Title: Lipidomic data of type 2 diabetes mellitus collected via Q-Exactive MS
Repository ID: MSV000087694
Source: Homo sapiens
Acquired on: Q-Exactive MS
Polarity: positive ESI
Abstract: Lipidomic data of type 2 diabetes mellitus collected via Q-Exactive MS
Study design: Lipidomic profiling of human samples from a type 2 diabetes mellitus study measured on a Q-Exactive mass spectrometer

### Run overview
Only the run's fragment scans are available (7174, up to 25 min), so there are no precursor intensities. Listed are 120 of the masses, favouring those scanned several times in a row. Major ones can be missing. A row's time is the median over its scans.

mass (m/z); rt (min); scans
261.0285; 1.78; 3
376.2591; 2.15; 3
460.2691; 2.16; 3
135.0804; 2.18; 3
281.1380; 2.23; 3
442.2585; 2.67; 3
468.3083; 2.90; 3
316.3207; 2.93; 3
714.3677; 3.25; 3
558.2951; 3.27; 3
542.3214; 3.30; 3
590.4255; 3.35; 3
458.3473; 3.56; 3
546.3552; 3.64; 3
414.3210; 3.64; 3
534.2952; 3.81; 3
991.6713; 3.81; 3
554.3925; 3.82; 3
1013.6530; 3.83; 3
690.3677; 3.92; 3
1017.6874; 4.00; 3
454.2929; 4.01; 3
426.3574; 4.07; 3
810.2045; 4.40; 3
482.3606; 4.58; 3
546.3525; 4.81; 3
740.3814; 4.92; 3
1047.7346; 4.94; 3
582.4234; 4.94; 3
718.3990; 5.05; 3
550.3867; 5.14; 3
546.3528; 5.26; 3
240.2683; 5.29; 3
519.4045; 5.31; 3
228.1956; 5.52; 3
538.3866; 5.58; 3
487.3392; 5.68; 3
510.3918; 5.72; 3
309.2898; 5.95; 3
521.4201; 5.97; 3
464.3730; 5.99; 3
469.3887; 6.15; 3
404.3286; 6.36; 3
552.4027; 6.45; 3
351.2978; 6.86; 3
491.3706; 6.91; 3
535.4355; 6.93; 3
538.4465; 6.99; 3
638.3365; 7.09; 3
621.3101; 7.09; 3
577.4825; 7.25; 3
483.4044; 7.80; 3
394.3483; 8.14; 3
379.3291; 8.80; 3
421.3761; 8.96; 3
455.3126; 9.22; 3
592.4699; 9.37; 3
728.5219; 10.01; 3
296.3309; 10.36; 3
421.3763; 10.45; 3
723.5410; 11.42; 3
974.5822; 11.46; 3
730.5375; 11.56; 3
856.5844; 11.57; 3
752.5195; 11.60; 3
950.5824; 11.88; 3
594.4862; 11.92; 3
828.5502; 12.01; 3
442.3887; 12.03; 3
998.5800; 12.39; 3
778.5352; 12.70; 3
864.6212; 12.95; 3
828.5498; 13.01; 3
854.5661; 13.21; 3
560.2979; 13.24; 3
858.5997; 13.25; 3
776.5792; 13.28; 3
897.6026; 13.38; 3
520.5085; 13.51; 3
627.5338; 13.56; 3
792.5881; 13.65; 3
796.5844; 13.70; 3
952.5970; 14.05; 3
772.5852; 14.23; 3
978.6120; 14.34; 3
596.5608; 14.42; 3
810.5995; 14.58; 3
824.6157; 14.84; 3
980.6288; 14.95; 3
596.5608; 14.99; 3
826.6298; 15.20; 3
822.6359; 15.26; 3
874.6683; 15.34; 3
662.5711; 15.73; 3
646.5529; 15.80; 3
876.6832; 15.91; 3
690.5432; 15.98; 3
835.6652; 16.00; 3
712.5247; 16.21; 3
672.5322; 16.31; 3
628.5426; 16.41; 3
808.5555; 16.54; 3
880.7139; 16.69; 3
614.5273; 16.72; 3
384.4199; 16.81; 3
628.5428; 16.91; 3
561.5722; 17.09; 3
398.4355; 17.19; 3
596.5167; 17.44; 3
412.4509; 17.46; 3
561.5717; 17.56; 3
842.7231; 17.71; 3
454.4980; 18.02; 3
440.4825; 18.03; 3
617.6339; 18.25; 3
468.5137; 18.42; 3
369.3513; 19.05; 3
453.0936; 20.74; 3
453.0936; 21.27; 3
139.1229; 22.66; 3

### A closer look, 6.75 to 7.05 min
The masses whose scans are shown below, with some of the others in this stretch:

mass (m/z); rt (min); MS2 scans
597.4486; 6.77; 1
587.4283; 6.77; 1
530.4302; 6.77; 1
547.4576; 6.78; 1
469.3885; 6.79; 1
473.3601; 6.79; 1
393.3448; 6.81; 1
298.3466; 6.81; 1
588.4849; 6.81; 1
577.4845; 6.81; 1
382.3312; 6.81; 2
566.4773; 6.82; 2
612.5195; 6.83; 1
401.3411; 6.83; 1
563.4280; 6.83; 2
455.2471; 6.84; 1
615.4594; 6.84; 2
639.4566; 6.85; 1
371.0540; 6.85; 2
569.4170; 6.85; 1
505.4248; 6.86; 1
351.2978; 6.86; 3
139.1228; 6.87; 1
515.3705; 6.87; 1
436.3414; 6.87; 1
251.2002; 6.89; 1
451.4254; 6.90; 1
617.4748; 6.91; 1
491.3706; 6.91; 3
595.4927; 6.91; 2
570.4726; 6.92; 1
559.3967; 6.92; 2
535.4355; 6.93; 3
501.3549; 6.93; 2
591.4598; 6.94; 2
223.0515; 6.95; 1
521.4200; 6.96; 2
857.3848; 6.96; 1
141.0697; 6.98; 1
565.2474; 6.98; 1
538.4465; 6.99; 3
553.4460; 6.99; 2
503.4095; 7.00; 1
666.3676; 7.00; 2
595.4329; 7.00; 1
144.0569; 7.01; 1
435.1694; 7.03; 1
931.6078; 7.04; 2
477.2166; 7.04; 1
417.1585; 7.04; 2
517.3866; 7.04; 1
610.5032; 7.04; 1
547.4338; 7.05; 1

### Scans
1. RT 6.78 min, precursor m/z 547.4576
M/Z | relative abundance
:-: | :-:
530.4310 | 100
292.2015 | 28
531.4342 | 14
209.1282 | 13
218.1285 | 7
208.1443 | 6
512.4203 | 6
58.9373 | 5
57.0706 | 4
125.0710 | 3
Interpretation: Ion C32H59N4O3+, likely [M+NH4]+ of C32H55N3O3; structure open.

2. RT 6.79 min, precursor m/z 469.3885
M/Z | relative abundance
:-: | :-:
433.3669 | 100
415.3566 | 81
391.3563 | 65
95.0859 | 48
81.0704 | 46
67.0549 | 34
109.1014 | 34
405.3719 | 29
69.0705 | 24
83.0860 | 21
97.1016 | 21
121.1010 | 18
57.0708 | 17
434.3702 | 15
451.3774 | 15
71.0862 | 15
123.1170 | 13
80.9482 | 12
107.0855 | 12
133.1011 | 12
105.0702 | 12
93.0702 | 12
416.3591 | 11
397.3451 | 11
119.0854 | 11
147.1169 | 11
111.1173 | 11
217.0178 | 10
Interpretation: Ion C28H53O5+, likely [M+H]+ of C28H52O5; structure open. Confidence 0.78.
Peaks: 147.1169: C11H15+ | 133.1011: C10H13+ | 123.1170: C9H15+ | 121.1010: C9H13+ | 119.0854: C9H11+ | 111.1173: C8H15+ | 109.1014: C8H13+ | 107.0855: C8H11+ | 105.0702: C8H9+ | 97.1016: C7H13+ | 95.0859: C7H11+ | 93.0702: C7H9+ | 83.0860: C6H11+ | 81.0704: C6H9+ | 71.0862: C5H11+ | 69.0705: C5H9+ | 67.0549: C5H7+ | 57.0708: C4H9+

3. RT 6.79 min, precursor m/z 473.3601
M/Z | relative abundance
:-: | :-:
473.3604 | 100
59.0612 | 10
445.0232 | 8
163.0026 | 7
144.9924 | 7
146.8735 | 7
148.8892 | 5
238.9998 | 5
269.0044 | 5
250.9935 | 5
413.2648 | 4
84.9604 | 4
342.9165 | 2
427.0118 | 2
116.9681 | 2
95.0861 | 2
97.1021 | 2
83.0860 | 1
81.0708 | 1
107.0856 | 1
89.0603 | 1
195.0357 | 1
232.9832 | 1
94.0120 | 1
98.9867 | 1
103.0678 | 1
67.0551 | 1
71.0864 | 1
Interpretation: Ion formula C28H50NaO4+; adduct and structure open. Another ion of the same compound would help confirm this.

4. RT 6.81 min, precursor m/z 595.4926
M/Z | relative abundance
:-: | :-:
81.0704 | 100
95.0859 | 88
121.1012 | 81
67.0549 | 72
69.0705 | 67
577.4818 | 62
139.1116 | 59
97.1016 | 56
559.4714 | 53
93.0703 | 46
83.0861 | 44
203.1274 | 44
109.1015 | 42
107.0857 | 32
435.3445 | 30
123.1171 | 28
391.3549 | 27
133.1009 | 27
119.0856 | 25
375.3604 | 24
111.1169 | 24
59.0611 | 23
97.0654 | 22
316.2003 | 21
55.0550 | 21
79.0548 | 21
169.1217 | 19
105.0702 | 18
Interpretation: Ion formula probably C36H67O6+.
Peaks: 203.1274: C10H19O4+ | 139.1116: C9H15O+ | 133.1009: C10H13+ | 123.1171: C9H15+ | 121.1012: C9H13+ | 119.0856: C9H11+ | 111.1169: C8H15+ | 109.1015: C8H13+ | 107.0857: C8H11+ | 105.0702: C8H9+ | 97.1016: C7H13+ | 97.0654: C6H9O+ | 95.0859: C7H11+ | 93.0703: C7H9+ | 83.0861: C6H11+ | 81.0704: C6H9+ | 79.0548: C6H7+ | 69.0705: C5H9+ | 67.0549: C5H7+ | 55.0550: C4H7+

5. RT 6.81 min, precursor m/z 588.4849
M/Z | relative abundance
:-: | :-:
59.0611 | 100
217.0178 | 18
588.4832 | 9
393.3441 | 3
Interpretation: Ion formula probably C34H62N5O3+. Another ion of the same compound would help confirm this. Confidence 0.77.
Peaks: 588.4832: C34H62N5O3+ (precursor) | 59.0611: C2H7N2+

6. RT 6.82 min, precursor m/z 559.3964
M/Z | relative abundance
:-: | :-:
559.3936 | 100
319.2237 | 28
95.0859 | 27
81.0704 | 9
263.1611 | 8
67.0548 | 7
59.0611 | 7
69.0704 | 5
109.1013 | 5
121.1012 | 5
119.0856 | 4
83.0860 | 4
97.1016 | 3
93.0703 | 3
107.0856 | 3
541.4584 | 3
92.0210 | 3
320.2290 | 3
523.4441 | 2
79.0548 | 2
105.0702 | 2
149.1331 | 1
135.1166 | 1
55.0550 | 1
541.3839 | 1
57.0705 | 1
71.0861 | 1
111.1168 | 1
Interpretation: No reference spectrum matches. Tentative formulas, best first: C29H55N2O8+, score 0.17. Fragments with one fitting formula: 149.1331 C11H17+, 121.1012 C9H13+, 119.0856 C9H11+, 109.1013 C8H13+, 107.0856 C8H11+, 105.0702 C8H9+, 97.1016 C7H13+, 95.0859 C7H11+, 93.0703 C7H9+, 83.0860 C6H11+, 81.0704 C6H9+, 79.0548 C6H7+, 69.0704 C5H9+, 67.0548 C5H7+.

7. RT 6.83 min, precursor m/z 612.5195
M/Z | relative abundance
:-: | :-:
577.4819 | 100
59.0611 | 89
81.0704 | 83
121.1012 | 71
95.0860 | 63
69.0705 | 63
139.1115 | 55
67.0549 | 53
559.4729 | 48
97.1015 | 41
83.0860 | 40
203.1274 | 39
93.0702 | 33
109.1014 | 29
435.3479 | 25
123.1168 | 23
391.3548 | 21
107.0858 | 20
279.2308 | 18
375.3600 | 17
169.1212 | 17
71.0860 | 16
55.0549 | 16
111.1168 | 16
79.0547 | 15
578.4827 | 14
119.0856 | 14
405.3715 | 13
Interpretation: Ion formula probably C36H70NO6+. Confidence 0.53.
Peaks: 559.4729: C36H63O4+ loss of 2 H2O + NH3 | 203.1274: C10H19O4+ | 139.1115: C9H15O+ | 123.1168: C9H15+ | 121.1012: C9H13+ | 119.0856: C9H11+ | 111.1168: C8H15+ | 109.1014: C8H13+ | 107.0858: C8H11+ | 97.1015: C7H13+ | 95.0860: C7H11+ | 93.0702: C7H9+ | 83.0860: C6H11+ | 81.0704: C6H9+ | 79.0547: C6H7+ | 71.0860: C5H11+ | 69.0705: C5H9+ | 67.0549: C5H7+ | 55.0549: C4H7+

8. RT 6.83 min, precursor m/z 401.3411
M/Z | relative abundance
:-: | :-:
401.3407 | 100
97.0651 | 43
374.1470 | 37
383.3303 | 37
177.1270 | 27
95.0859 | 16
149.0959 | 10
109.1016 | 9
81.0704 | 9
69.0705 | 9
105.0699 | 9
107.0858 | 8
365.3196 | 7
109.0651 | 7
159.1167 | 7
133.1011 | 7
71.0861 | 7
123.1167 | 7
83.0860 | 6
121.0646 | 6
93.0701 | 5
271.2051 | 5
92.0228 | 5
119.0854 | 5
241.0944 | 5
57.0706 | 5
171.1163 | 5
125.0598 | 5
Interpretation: Ion C27H45O2+, likely [M+H]+ of C27H44O2; structure open. Confidence 0.90. Likely class: Steroids and steroid derivatives.
Chance of each structure for C27H44O2 [M+H]+: 7-alpha-hydroxy-4-cholesten-3-one, CC(C)CCCC(C)C1CCC2C3C(O)CC4=CC(=O)CCC4(C)C3CCC12C, p=0.24 | CC(C)CCCC(C)C1CCC2C3CCC4=CC(=O)CC(O)C4(C)C3CCC12C, p=0.05 | cholesta-5,7-dien-3beta,4beta-diol, CC(C)CCCC(C)C1CCC2C3=CC=C4C(O)C(O)CCC4(C)C3CCC21C, p=0.05 | CC(C)CCCC(C)C1CCC2C3CCC4(O)C=CC(=O)CC4(C)C3CCC12C, p=0.04 | other, p=0.62
Peaks: 401.3407: C27H45O2+ (precursor) | 177.1270: C12H17O+ | 159.1167: C12H15+ | 149.0959: C10H13O+ | 133.1011: C10H13+ | 125.0598: C7H9O2+ | 123.1167: C9H15+ | 121.0646: C8H9O+ | 119.0854: C9H11+ | 109.1016: C8H13+ | 109.0651: C7H9O+ | 107.0858: C8H11+ | 105.0699: C8H9+ | 97.0651: C6H9O+ | 95.0859: C7H11+ | 93.0701: C7H9+ | 83.0860: C6H11+ | 81.0704: C6H9+ | 71.0861: C5H11+ | 69.0705: C5H9+ | 57.0706: C4H9+

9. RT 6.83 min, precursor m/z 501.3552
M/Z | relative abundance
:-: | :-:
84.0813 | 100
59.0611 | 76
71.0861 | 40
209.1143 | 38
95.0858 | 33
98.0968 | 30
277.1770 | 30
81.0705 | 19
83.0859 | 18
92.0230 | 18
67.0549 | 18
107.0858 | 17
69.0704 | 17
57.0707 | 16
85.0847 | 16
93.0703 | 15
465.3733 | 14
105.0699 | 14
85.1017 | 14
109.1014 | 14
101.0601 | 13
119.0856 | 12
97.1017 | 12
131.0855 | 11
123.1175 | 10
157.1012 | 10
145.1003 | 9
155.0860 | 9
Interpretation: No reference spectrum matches. No formula scored well. Fragments with one fitting formula: 157.1012 C12H13+, 155.0860 C12H11+, 131.0855 C10H11+, 123.1175 C9H15+, 119.0856 C9H11+, 109.1014 C8H13+, 107.0858 C8H11+, 105.0699 C8H9+, 101.0601 C5H9O2+, 98.0968 C6H12N+, 97.1017 C7H13+, 95.0858 C7H11+, 93.0703 C7H9+, 85.1017 C6H13+, 84.0813 C5H10N+, 83.0859 C6H11+, 81.0705 C6H9+, 71.0861 C5H11+, 69.0704 C5H9+, 67.0549 C5H7+. Possible markers: 84.0813 (lysine or pipecolate immonium).

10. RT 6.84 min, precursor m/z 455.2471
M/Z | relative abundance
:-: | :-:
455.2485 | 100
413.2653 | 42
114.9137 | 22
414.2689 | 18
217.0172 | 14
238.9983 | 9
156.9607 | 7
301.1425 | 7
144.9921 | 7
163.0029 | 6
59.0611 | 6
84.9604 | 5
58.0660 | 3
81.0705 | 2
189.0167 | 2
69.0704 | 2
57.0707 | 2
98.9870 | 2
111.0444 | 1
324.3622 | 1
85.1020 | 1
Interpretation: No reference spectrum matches. No formula scored well. Fragments with one fitting formula: 81.0705 C6H9+, 69.0704 C5H9+.

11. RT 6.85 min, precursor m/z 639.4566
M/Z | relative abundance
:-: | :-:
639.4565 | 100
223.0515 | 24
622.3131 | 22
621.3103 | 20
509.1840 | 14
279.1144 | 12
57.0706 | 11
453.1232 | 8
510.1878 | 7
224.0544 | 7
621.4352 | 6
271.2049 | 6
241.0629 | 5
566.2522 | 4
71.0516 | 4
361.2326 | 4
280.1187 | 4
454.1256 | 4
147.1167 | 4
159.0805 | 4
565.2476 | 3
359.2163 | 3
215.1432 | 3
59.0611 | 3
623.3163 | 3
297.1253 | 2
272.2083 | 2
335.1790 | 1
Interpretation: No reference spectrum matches. No formula scored well. Fragments with one fitting formula: 159.0805 C11H11O+, 147.1167 C11H15+, 59.0611 C2H7N2+.

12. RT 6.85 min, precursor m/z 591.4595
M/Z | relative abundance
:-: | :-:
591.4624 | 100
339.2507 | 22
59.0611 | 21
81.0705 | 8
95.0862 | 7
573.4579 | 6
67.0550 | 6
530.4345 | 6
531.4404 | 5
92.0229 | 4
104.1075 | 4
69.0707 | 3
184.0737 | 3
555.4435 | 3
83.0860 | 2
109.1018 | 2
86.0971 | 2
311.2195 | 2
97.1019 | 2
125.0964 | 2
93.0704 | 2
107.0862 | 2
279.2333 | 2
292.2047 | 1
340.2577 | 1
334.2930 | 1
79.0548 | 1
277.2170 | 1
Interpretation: Ion formula probably C34H64NaO6+. Confidence 0.56.
Peaks: 591.4624: C34H64NaO6+ (precursor) | 531.4404: C32H60NaO4+ loss of C2H4O2 | 339.2507: C18H36NaO4+ | 311.2195: C16H32NaO4+ | 279.2333: C18H31O2+ | 277.2170: C18H29O2+ | 125.0964: C8H13O+ | 109.1018: C8H13+ | 107.0862: C8H11+ | 97.1019: C7H13+ | 95.0862: C7H11+ | 93.0704: C7H9+ | 83.0860: C6H11+ | 81.0705: C6H9+ | 79.0548: C6H7+ | 69.0707: C5H9+ | 67.0550: C5H7+

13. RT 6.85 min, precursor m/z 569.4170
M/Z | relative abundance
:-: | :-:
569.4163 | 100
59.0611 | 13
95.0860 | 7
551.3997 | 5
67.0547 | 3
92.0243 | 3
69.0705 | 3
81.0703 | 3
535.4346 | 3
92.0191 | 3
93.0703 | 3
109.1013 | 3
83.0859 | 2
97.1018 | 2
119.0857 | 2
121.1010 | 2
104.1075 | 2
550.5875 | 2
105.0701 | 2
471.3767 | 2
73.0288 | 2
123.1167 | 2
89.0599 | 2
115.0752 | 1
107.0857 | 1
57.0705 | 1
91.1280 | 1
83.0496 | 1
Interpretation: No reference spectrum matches. No formula scored well. Fragments with one fitting formula: 123.1167 C9H15+, 121.1010 C9H13+, 119.0857 C9H11+, 115.0752 C6H11O2+, 109.1013 C8H13+, 107.0857 C8H11+, 105.0701 C8H9+, 104.1075 C5H14NO+, 97.1018 C7H13+, 95.0860 C7H11+, 93.0703 C7H9+, 92.0243 C4H2N3+, 89.0599 C4H9O2+, 83.0859 C6H11+, 83.0496 C5H7O+, 81.0703 C6H9+, 73.0288 C3H5O2+, 69.0705 C5H9+, 67.0547 C5H7+, 57.0705 C4H9+. Possible markers: 104.1075 (choline).

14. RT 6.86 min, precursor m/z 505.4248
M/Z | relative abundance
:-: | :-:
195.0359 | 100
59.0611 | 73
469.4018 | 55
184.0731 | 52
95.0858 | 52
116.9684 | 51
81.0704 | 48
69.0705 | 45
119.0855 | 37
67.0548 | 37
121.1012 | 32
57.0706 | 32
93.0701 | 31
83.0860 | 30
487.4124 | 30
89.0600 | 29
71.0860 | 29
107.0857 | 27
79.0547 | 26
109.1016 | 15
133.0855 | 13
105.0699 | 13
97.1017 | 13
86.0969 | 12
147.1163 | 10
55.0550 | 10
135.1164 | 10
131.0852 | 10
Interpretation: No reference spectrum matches. No formula scored well. Fragments with one fitting formula: 121.1012 C9H13+, 119.0855 C9H11+, 109.1016 C8H13+, 107.0857 C8H11+, 105.0699 C8H9+, 97.1017 C7H13+, 95.0858 C7H11+, 93.0701 C7H9+, 89.0600 C4H9O2+, 86.0969 C5H12N+, 83.0860 C6H11+, 81.0704 C6H9+, 79.0547 C6H7+, 71.0860 C5H11+, 69.0705 C5H9+, 67.0548 C5H7+, 57.0706 C4H9+. Possible markers: 89.0600 (polyethylene glycol unit).

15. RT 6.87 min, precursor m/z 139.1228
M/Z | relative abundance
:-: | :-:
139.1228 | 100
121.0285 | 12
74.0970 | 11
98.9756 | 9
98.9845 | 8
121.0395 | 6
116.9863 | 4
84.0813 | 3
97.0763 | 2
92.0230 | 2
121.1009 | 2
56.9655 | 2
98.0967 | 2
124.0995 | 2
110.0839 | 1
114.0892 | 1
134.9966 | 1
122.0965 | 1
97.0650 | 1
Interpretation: Ion formula probably C8H15N2+. This spectrum alone may not be enough to confirm it.

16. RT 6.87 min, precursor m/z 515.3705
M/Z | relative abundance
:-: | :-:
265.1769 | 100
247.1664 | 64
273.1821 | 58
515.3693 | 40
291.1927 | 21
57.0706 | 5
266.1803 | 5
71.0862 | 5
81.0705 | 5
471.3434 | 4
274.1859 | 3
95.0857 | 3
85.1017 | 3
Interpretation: Ion C30H52NaO5+, likely [M+Na]+ of C30H52O5; structure open.

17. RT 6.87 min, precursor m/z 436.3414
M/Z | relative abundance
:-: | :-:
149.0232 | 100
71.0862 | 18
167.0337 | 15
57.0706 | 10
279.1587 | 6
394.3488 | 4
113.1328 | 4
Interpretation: Ion C26H46NO4+, likely [M+NH4]+ of C26H42O4; structure open. Confidence 0.91. Likely class: Benzene and substituted derivatives.
Chance of each structure for C26H42O4 [M+NH4]+: Dinonyl phthalate, CCCCCCCCCOC(=O)c1ccccc1C(=O)OCCCCCCCCC, p=0.11 | Octyl decyl phthalate, CCCCCCCCCCOC(=O)c1ccccc1C(=O)OCCCCCCCC, p=0.05 | 1-O-heptyl 2-O-undecyl benzene-1,2-dicarboxylate, CCCCCCCCCCCOC(=O)c1ccccc1C(=O)OCCCCCCC, p=0.04 | bis(2-ethylheptyl) benzene-1,2-dicarboxylate, CCCCCC(CC)COC(=O)c1ccccc1C(=O)OCC(CC)CCCCC, p=0.03 | other, p=0.77
Peaks: 167.0337: C8H7O4+ | 149.0232: C8H5O3+ | 71.0862: C5H11+ | 57.0706: C4H9+

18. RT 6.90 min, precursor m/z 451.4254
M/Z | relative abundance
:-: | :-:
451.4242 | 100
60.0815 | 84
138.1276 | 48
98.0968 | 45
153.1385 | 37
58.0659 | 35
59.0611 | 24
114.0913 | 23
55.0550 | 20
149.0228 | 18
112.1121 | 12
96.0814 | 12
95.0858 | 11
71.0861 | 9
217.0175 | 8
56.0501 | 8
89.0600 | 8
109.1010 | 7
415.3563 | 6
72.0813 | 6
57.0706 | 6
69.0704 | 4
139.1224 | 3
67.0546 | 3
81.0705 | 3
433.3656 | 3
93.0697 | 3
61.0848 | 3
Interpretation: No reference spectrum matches. No formula scored well. Fragments with one fitting formula: 138.1276 C9H16N+, 114.0913 C6H12NO+, 112.1121 C7H14N+, 109.1010 C8H13+, 98.0968 C6H12N+, 96.0814 C6H10N+, 95.0858 C7H11+, 89.0600 C4H9O2+, 72.0813 C4H10N+, 71.0861 C5H11+, 56.0501 C3H6N+.

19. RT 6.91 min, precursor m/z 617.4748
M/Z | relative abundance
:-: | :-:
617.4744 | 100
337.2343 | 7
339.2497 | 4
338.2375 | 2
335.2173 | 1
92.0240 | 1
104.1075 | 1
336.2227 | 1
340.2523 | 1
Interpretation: Ion formula probably C36H66NaO6+. A better scan would help confirm this.

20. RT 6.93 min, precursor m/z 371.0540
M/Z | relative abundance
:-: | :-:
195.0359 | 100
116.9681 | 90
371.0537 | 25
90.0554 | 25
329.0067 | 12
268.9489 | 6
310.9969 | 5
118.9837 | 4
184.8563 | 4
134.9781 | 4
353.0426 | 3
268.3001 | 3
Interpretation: Likely metal adduct ion. Confidence 0.78.

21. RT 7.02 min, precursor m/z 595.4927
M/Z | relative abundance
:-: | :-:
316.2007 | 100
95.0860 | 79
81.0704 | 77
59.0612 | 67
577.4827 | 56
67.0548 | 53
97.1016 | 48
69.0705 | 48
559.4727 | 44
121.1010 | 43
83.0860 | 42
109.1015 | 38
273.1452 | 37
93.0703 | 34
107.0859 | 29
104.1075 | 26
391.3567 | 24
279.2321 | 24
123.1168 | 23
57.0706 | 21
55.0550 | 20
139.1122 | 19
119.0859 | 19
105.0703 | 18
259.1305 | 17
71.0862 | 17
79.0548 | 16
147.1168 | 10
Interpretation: Ion formula probably C36H67O6+. Confidence 0.79.
Peaks: 577.4827: C36H65O5+ loss of H2O | 559.4727: C36H63O4+ loss of 2 H2O | 279.2321: C18H31O2+ | 147.1168: C11H15+ | 139.1122: C9H15O+ | 123.1168: C9H15+ | 121.1010: C9H13+ | 119.0859: C9H11+ | 109.1015: C8H13+ | 107.0859: C8H11+ | 105.0703: C8H9+ | 97.1016: C7H13+ | 95.0860: C7H11+ | 93.0703: C7H9+ | 83.0860: C6H11+ | 81.0704: C6H9+ | 79.0548: C6H7+ | 71.0862: C5H11+ | 69.0705: C5H9+ | 67.0548: C5H7+ | 57.0706: C4H9+ | 55.0550: C4H7+

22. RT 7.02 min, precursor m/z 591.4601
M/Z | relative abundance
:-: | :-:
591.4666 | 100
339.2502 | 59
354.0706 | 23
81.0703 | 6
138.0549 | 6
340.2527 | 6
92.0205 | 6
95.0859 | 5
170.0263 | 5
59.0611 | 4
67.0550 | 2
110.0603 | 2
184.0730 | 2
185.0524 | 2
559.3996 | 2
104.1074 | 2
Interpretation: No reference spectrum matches. No formula scored well. Fragments with one fitting formula: 138.0549 C7H8NO2+, 95.0859 C7H11+, 81.0703 C6H9+.

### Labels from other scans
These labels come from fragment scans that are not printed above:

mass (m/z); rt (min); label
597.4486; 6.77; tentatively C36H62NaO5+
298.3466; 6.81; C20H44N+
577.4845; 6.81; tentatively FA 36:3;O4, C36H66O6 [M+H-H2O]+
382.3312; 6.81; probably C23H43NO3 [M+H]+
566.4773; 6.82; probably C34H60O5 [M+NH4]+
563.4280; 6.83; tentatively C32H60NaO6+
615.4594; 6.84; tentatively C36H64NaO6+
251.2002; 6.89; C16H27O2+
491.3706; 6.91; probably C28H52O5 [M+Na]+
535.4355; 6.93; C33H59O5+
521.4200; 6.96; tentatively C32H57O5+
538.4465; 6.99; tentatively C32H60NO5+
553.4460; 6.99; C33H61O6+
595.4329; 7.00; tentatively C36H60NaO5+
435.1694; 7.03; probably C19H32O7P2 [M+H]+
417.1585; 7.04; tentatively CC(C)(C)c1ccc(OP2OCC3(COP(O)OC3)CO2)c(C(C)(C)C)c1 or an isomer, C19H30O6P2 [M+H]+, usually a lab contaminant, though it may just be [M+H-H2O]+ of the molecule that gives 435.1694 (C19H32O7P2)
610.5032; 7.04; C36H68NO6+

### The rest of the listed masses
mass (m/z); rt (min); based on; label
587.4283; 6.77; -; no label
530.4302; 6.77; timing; probably [M+H]+ of the molecule that gives 547.4576 (C32H55N3O3)
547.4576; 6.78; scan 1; probably C32H55N3O3 [M+NH4]+
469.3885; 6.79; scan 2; probably C28H52O5 [M+H]+
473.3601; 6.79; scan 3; probably C28H50NaO4+
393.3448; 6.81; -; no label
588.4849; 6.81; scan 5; tentatively C34H62N5O3+
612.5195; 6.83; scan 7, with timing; probably [M+NH4]+ of the molecule that gives 577.4845 (tentatively FA 36:3;O4)
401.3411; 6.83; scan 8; probably C27H44O2 [M+H]+
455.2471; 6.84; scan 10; no label
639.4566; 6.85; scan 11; no label
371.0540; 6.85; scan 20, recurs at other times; probably a metal adduct ion (perhaps background, or a peak's tail)
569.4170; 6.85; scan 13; no label
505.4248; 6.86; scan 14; no label
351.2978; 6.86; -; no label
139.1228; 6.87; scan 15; tentatively C8H15N2+
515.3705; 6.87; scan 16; probably C30H52O5 [M+Na]+
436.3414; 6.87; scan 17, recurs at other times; probably C26H42O4 [M+NH4]+ (perhaps background, or a peak's tail)
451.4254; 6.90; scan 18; no label
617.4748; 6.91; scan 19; tentatively C36H66NaO6+
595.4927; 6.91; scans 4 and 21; tentatively C36H67O6+
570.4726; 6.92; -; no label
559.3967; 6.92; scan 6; no label
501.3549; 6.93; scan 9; no label
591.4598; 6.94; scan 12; tentatively C34H64NaO6+
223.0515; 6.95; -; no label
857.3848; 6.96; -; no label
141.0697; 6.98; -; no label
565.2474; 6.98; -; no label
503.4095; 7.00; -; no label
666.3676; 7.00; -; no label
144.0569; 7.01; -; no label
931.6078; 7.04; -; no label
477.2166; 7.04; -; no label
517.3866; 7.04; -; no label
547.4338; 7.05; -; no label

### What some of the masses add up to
- At 6.78 min, 2 masses probably come from one molecule, C32H55N3O3: 547.4576 [M+NH4]+ and 530.4302 [M+H]+.
- At 6.81 min, 2 masses probably come from one molecule, tentatively FA 36:3;O4 (C36H66O6): 577.4845 [M+H-H2O]+ and 612.5195 [M+NH4]+.